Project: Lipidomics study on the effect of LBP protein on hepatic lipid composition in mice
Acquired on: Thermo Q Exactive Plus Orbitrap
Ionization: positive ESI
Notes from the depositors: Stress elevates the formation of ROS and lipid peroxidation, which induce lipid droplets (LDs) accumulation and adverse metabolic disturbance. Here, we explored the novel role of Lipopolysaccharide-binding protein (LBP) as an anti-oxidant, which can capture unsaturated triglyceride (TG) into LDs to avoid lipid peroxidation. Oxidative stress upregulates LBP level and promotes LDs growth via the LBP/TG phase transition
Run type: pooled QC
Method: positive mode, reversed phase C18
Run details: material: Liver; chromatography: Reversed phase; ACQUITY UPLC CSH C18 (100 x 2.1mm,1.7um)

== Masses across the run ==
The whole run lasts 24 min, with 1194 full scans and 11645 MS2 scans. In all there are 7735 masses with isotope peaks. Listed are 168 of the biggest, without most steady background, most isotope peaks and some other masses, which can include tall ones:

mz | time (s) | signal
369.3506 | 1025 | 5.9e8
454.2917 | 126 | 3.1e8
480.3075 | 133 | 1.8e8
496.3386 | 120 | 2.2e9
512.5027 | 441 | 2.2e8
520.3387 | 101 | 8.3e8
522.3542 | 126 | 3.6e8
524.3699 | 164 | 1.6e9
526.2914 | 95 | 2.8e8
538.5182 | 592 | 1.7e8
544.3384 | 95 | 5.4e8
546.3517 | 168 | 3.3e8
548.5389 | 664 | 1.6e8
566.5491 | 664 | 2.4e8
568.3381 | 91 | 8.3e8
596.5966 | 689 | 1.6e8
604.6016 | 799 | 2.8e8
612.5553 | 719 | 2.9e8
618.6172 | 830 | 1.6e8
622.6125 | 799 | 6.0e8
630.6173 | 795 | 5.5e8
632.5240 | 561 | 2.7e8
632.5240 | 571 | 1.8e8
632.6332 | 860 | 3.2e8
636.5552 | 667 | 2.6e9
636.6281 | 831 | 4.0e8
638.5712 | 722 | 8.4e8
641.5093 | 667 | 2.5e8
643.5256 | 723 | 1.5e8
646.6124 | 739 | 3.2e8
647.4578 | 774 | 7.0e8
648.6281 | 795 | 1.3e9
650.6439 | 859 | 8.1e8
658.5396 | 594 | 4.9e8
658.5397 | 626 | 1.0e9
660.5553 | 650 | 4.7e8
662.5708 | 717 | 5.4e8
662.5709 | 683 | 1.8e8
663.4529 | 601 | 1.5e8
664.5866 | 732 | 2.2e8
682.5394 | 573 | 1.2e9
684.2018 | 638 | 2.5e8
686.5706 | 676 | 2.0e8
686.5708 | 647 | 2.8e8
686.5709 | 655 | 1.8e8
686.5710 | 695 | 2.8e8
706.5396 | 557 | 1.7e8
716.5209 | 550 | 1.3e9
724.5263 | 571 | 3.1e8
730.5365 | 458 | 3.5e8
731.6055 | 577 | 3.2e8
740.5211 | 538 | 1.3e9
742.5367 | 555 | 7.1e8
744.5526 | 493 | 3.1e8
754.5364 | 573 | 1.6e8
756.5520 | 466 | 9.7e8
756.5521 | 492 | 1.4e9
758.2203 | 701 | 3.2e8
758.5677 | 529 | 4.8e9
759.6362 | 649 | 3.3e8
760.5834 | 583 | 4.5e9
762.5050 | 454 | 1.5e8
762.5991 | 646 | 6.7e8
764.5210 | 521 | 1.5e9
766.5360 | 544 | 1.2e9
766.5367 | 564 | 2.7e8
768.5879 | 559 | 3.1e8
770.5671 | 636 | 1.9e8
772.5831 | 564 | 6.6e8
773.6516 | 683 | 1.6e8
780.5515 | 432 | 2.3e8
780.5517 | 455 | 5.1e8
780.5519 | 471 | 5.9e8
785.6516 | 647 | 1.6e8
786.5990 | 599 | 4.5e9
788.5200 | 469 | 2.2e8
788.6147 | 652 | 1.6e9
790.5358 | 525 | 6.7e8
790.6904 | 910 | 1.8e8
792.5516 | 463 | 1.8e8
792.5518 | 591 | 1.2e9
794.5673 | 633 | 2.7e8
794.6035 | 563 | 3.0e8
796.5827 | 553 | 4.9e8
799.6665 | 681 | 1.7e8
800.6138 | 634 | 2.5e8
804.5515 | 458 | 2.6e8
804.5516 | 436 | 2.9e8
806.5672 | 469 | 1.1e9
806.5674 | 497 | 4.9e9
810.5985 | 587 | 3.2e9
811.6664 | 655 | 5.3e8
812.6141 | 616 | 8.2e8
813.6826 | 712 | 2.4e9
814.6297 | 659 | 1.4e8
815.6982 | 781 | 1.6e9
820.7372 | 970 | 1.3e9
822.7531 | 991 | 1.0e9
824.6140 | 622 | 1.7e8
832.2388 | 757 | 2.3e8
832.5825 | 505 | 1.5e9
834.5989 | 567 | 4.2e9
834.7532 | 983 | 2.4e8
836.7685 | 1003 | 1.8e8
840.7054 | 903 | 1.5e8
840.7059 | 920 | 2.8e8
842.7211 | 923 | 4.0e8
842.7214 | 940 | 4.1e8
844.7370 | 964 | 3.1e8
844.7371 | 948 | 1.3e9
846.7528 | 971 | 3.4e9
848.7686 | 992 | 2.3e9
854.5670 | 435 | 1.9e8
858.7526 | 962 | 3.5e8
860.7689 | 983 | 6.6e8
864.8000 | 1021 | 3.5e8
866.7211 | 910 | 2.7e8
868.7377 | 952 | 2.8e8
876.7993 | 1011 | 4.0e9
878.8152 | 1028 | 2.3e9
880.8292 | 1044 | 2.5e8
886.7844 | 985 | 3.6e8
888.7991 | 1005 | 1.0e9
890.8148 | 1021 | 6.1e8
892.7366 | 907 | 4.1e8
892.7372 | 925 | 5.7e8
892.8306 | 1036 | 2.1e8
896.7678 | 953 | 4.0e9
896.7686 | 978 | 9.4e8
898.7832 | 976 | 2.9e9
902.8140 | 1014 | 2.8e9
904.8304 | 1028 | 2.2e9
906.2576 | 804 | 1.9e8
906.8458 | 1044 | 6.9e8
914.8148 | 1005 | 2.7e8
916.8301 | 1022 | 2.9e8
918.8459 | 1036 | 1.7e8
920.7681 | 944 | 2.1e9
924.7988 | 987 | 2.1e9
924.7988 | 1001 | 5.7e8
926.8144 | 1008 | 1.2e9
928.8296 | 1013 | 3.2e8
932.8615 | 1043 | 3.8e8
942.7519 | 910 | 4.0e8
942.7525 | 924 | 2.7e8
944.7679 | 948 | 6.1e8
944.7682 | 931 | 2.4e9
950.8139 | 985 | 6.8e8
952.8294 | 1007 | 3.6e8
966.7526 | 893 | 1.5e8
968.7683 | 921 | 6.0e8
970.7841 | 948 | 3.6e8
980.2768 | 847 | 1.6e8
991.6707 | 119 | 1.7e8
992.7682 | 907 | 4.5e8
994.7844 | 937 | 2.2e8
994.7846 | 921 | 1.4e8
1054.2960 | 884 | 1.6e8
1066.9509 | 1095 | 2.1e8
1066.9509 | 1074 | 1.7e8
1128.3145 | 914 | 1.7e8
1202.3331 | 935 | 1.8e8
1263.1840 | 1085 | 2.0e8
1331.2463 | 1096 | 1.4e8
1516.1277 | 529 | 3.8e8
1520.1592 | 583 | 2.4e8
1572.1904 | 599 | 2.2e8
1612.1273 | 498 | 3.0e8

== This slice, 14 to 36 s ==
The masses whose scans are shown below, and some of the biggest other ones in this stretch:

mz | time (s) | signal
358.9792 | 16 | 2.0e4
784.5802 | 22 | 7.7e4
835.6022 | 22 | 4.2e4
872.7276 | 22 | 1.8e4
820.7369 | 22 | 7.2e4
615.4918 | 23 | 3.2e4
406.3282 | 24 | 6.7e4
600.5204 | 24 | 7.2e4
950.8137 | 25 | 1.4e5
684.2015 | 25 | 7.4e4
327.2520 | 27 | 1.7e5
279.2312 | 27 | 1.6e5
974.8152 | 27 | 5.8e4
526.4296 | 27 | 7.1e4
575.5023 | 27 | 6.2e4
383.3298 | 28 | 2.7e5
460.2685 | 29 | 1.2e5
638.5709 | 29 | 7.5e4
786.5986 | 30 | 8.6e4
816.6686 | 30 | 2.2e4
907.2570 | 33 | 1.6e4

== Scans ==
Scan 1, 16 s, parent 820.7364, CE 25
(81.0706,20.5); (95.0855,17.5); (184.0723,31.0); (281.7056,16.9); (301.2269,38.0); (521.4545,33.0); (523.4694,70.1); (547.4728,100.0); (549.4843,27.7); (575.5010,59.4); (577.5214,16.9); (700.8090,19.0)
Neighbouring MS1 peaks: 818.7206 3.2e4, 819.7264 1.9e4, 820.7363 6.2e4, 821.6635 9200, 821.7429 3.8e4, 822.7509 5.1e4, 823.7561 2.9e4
Lipid: TG 48:2 (C51H94O6, [M+NH4]+).
Assigned peaks: 81.0706: C6H9+; 95.0855: C7H11+; 547.4728: C35H63O4+; 577.5214: C37H69O4+

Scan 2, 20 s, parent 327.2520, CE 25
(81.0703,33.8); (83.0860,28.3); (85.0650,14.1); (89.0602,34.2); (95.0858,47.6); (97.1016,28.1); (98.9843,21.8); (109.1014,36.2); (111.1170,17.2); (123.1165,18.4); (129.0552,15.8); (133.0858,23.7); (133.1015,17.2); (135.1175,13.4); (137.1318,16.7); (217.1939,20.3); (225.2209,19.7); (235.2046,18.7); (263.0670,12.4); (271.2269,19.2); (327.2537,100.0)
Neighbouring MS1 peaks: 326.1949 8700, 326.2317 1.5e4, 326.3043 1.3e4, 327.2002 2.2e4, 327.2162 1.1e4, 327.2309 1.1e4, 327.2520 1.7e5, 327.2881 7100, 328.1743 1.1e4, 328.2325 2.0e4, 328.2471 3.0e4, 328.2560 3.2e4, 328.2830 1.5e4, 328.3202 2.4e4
Composition C19H35O4+; not identified further.
Assigned peaks: 81.0703: C6H9+; 83.0860: C6H11+; 85.0650: C5H9O+; 95.0858: C7H11+; 97.1016: C7H13+; 109.1014: C8H13+; 111.1170: C8H15+; 123.1165: C9H15+; 129.0552: C6H9O3+; 133.1015: C10H13+; 135.1175: C10H15+; 137.1318: C10H17+; 225.2209: C15H29O+; 271.2269: C16H31O3+; 327.2537: C19H35O4+ precursor

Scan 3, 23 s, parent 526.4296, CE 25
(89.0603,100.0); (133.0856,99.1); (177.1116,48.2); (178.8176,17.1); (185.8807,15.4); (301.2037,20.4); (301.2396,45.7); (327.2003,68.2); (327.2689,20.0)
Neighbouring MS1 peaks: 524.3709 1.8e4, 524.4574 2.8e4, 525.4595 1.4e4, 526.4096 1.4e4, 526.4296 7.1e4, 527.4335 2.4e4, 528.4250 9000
Ion C27H60NO8+, likely [M+NH4]+ of C27H56O8; structure open. Class: Organooxygen compounds.
Candidates for C27H56O8 [M+NH4]+, with the chance of each: 0.19 CCCCCCCCCCCCCOCCOCCOCCOCCOCCOCCOCCO; 0.10 CCCCCCCCCCCC(C)OCCOCCOCCOCCOCCOCCOCCO (in silico); 0.71 something else

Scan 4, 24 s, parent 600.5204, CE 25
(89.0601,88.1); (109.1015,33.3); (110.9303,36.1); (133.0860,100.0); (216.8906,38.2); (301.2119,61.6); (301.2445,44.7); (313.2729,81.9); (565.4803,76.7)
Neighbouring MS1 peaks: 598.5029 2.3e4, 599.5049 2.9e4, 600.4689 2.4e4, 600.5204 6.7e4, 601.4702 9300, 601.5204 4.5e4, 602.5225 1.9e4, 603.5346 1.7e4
Ion formula probably C35H70NO6+. A better scan would help confirm this.
Assigned peaks: 109.1015: C8H13+; 313.2729: C19H37O3+

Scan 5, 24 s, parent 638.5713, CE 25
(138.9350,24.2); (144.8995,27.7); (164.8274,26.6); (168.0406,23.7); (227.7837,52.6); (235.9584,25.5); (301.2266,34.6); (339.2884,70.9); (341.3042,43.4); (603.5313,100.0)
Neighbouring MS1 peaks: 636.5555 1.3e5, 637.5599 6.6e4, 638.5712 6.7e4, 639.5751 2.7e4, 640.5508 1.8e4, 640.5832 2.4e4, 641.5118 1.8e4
Ion formula probably C39H76NO5+.

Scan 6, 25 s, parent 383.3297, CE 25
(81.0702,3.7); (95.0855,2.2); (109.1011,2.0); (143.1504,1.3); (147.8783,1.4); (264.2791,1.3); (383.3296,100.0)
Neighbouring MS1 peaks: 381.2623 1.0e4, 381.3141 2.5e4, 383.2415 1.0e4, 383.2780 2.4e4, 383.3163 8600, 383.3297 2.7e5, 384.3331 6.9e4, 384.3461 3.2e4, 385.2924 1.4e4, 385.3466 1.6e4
Composition C27H43O+; not identified further. Class: Steroids and steroid derivatives.
Assigned peaks: 81.0702: C6H9+; 95.0855: C7H11+; 109.1011: C8H13+; 383.3296: C27H43O+ precursor
Candidates, with the chance of each: 0.38 3,5-cholestadien-7-one, CC(C)CCCC(C)C1CCC2C3C(=O)C=C4C=CCCC4(C)C3CCC12C as [M+H]+; 0.08 CC(C)CCCC(C)C1CCC2C3C(C=O)=C4C=CCCC4(C)C3CCC12C as [M+H]+; 0.04 7-Oxocholesterol, CC(C)CCCC(C)C1CCC2C3C(=O)C=C4CC(O)CCC4(C)C3CCC12C as [M+H-H2O]+; 0.50 something else

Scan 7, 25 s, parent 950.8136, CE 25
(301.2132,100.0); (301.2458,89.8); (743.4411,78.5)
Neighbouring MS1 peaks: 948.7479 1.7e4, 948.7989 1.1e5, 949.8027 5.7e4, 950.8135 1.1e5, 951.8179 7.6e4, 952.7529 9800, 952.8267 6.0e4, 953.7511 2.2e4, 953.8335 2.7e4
Ion formula probably C61H108NO6+. A better scan would help confirm this.

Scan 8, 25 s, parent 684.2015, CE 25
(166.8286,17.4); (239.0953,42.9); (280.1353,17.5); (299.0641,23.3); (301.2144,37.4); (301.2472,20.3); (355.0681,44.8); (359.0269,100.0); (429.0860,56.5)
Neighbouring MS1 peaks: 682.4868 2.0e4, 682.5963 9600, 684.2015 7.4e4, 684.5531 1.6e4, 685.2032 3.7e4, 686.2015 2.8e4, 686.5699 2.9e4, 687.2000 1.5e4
Likely siloxane background ion.

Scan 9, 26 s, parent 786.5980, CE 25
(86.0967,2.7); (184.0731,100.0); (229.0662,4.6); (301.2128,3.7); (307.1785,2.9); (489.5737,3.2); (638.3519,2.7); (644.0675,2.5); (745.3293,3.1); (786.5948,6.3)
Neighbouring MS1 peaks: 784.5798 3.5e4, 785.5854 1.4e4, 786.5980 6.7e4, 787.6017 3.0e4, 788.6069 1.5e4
[M+H]+ of PC 36:2, C44H84NO8P (rule-based lipid annotation).
Assigned peaks: 184.0731: C5H15NO4P+; 786.5948: C44H85NO8P+ precursor

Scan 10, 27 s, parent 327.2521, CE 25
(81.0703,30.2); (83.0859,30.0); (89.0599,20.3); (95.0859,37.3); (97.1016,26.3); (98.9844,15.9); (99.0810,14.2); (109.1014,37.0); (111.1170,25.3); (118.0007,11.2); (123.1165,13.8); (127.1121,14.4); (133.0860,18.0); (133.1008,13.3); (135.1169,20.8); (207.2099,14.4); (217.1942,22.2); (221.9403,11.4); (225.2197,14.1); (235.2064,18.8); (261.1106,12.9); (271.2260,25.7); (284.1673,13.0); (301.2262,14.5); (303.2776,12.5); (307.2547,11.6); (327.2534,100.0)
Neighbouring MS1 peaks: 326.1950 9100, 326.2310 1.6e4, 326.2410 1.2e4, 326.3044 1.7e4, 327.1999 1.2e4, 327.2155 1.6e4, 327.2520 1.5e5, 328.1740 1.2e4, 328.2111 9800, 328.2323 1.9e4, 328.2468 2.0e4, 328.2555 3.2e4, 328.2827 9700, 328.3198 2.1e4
Ion formula probably C19H35O4+.
Assigned peaks: 81.0703: C6H9+; 83.0859: C6H11+; 95.0859: C7H11+; 97.1016: C7H13+; 99.0810: C6H11O+; 109.1014: C8H13+; 111.1170: C8H15+; 123.1165: C9H15+; 127.1121: C8H15O+; 133.1008: C10H13+; 135.1169: C10H15+; 235.2064: C16H27O+; 271.2260: C16H31O3+; 327.2534: C19H35O4+ precursor

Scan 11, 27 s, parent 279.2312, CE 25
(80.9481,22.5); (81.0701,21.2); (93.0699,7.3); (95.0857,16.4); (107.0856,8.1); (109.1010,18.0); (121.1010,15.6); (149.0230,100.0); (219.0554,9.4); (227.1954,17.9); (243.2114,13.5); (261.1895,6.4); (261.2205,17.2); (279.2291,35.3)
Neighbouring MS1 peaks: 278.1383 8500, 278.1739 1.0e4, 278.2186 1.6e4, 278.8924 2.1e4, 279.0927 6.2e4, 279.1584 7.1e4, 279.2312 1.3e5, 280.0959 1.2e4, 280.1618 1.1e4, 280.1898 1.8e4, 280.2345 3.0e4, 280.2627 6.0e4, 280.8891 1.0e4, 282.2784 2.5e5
Composition C18H31O2+; not identified further. The spectrum may be mixed.

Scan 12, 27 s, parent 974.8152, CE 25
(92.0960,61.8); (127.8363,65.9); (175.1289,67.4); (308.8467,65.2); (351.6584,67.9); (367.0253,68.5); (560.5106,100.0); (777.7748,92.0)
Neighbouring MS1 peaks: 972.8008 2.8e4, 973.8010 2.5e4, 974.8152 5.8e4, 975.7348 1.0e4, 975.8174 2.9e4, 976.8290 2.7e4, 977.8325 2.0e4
Ion formula probably C63H108NO6+. Some main peaks are unassigned, so the spectrum may be mixed.

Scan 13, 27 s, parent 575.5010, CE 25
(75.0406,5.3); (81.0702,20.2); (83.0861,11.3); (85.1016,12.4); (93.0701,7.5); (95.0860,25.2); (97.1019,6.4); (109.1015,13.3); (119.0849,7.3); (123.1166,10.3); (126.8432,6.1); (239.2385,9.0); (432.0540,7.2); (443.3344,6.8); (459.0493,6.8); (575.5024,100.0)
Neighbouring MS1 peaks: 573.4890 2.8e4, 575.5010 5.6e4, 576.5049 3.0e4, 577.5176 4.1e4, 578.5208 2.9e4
Ion C37H67O4+, likely [M+H-H2O]+ of C37H68O5; structure open. Class: Glycerolipids. A better scan would help confirm this.
Assigned peaks: 81.0702: C6H9+; 83.0861: C6H11+; 85.1016: C6H13+; 93.0701: C7H9+; 95.0860: C7H11+; 97.1019: C7H13+; 109.1015: C8H13+; 119.0849: C9H11+; 123.1166: C9H15+; 575.5024: C37H67O4+ precursor

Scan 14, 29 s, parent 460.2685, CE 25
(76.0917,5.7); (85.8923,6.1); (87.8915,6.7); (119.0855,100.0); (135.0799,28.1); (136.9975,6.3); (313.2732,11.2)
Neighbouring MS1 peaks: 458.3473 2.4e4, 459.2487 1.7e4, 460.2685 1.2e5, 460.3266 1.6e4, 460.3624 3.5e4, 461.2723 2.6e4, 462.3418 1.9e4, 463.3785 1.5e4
Ion formula probably C26H38NO6+. A better scan would help confirm this.
Assigned peaks: 119.0855: C9H11+; 135.0799: C9H11O+

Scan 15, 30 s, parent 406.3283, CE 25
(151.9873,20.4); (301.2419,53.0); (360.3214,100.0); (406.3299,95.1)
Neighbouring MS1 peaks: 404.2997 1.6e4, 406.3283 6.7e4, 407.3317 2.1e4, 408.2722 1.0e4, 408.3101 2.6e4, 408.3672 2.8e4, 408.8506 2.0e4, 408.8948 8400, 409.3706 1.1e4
Ion formula probably C23H45NNaO3+. This ion alone may not settle the call.

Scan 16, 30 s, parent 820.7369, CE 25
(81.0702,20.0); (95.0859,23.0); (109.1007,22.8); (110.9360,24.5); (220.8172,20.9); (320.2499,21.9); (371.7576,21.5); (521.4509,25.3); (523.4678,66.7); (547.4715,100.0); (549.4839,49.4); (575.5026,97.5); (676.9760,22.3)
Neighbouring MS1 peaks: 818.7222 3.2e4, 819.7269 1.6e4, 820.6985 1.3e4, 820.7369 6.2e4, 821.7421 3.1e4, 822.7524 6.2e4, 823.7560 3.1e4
Ion C51H98NO6+, likely [M+NH4]+ of C51H94O6; structure open. Class: Glycerolipids.
Assigned peaks: 81.0702: C6H9+; 95.0859: C7H11+; 109.1007: C8H13+; 320.2499: C24H32+•; 547.4715: C35H63O4+; 575.5026: C37H67O4+

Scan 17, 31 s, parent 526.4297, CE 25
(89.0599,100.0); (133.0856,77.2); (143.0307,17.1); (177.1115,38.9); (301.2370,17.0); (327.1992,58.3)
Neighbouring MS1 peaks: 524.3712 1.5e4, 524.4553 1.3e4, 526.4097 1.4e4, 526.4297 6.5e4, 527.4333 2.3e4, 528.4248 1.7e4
Ion C27H60NO8+, likely [M+NH4]+ of C27H56O8; structure open. A better scan would help confirm this.
Candidates for C27H56O8 [M+NH4]+, with the chance of each: 0.17 CCCCCCCCCCCCCOCCOCCOCCOCCOCCOCCOCCO; 0.03 CC(C)CCCCCCCCCCOCCOCCOCCOCCOCCOCCOCCO; 0.03 CCCCCCCCCCCC(C)OCCOCCOCCOCCOCCOCCOCCO (in silico); 0.77 something else

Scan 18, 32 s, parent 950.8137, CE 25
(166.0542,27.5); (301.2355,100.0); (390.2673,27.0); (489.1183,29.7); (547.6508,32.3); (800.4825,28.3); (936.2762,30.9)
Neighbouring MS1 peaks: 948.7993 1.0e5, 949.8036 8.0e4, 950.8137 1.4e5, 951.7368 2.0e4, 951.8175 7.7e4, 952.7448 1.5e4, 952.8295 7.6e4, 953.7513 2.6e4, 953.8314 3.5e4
Ion formula probably C61H108NO6+. A better scan would help confirm this.

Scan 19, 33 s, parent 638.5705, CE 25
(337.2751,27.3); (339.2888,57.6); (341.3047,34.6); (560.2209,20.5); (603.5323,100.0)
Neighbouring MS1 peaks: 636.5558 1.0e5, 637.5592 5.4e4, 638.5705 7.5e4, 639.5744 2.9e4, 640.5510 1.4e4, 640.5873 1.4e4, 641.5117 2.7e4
Level 3: DG 36:2 | C39H72O5 | [M+NH4]+.
Assigned peaks: 337.2751: C21H37O3+; 339.2888: C21H39O3+; 341.3047: C21H41O3+

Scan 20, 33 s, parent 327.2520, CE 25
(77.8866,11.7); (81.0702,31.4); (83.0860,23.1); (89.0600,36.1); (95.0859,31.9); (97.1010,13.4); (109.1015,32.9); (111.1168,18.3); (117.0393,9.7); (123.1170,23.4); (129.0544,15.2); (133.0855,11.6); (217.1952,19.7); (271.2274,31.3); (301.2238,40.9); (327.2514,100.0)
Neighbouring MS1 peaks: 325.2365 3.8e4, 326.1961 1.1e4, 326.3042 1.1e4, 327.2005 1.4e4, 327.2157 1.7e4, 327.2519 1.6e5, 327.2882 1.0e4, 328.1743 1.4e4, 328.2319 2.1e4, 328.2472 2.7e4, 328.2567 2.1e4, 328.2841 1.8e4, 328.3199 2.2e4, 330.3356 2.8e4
By mass alone: 123.1170 C9H15+, 111.1168 C8H15+, 109.1015 C8H13+, 97.1010 C7H13+, 95.0859 C7H11+, 89.0600 C4H9O2+, 83.0860 C6H11+, 81.0702 C6H9+. Commonly read as 89.0600 (polyethylene glycol unit), though other structures fit.

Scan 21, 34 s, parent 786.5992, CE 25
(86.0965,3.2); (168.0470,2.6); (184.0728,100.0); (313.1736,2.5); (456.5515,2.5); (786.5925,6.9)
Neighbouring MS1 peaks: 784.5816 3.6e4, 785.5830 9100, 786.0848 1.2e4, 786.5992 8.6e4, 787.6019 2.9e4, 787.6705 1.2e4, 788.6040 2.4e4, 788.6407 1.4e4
phosphatidylcholine; PC 36:2; C44H84NO8P; [M+H]+.
Assigned peaks: 184.0728: C5H15NO4P+

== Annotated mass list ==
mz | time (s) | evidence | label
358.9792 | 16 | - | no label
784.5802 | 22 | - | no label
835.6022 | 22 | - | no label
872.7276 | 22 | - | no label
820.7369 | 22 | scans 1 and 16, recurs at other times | TG 48:2, C51H94O6 [M+NH4]+ (perhaps background, or a peak's tail)
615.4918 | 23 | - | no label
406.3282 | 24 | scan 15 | tentatively C23H45NNaO3+
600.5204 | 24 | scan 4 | tentatively C35H70NO6+
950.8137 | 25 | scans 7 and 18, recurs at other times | tentatively C61H108NO6+ (perhaps background, or a peak's tail)
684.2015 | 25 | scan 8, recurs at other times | probably a siloxane background ion (perhaps background, or a peak's tail)
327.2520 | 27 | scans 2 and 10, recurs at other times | C19H35O4+ (perhaps background, or a peak's tail)
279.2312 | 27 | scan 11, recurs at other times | probably C18H31O2+ (the spectrum may be mixed) (perhaps background, or a peak's tail)
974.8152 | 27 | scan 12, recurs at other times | tentatively C63H108NO6+ (the spectrum may be mixed) (perhaps background, or a peak's tail)
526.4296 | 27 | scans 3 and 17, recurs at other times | probably C27H56O8 [M+NH4]+ (perhaps background, or a peak's tail)
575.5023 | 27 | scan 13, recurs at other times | probably C37H68O5 [M+H-H2O]+ (perhaps background, or a peak's tail)
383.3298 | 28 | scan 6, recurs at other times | C27H43O+ (perhaps background, or a peak's tail)
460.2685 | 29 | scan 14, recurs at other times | tentatively C26H38NO6+ (perhaps background, or a peak's tail)
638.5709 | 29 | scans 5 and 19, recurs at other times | DG 36:2, C39H72O5 [M+NH4]+ (perhaps background, or a peak's tail)
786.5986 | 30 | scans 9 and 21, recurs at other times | PC 36:2, C44H84NO8P [M+H]+ (perhaps background, or a peak's tail)
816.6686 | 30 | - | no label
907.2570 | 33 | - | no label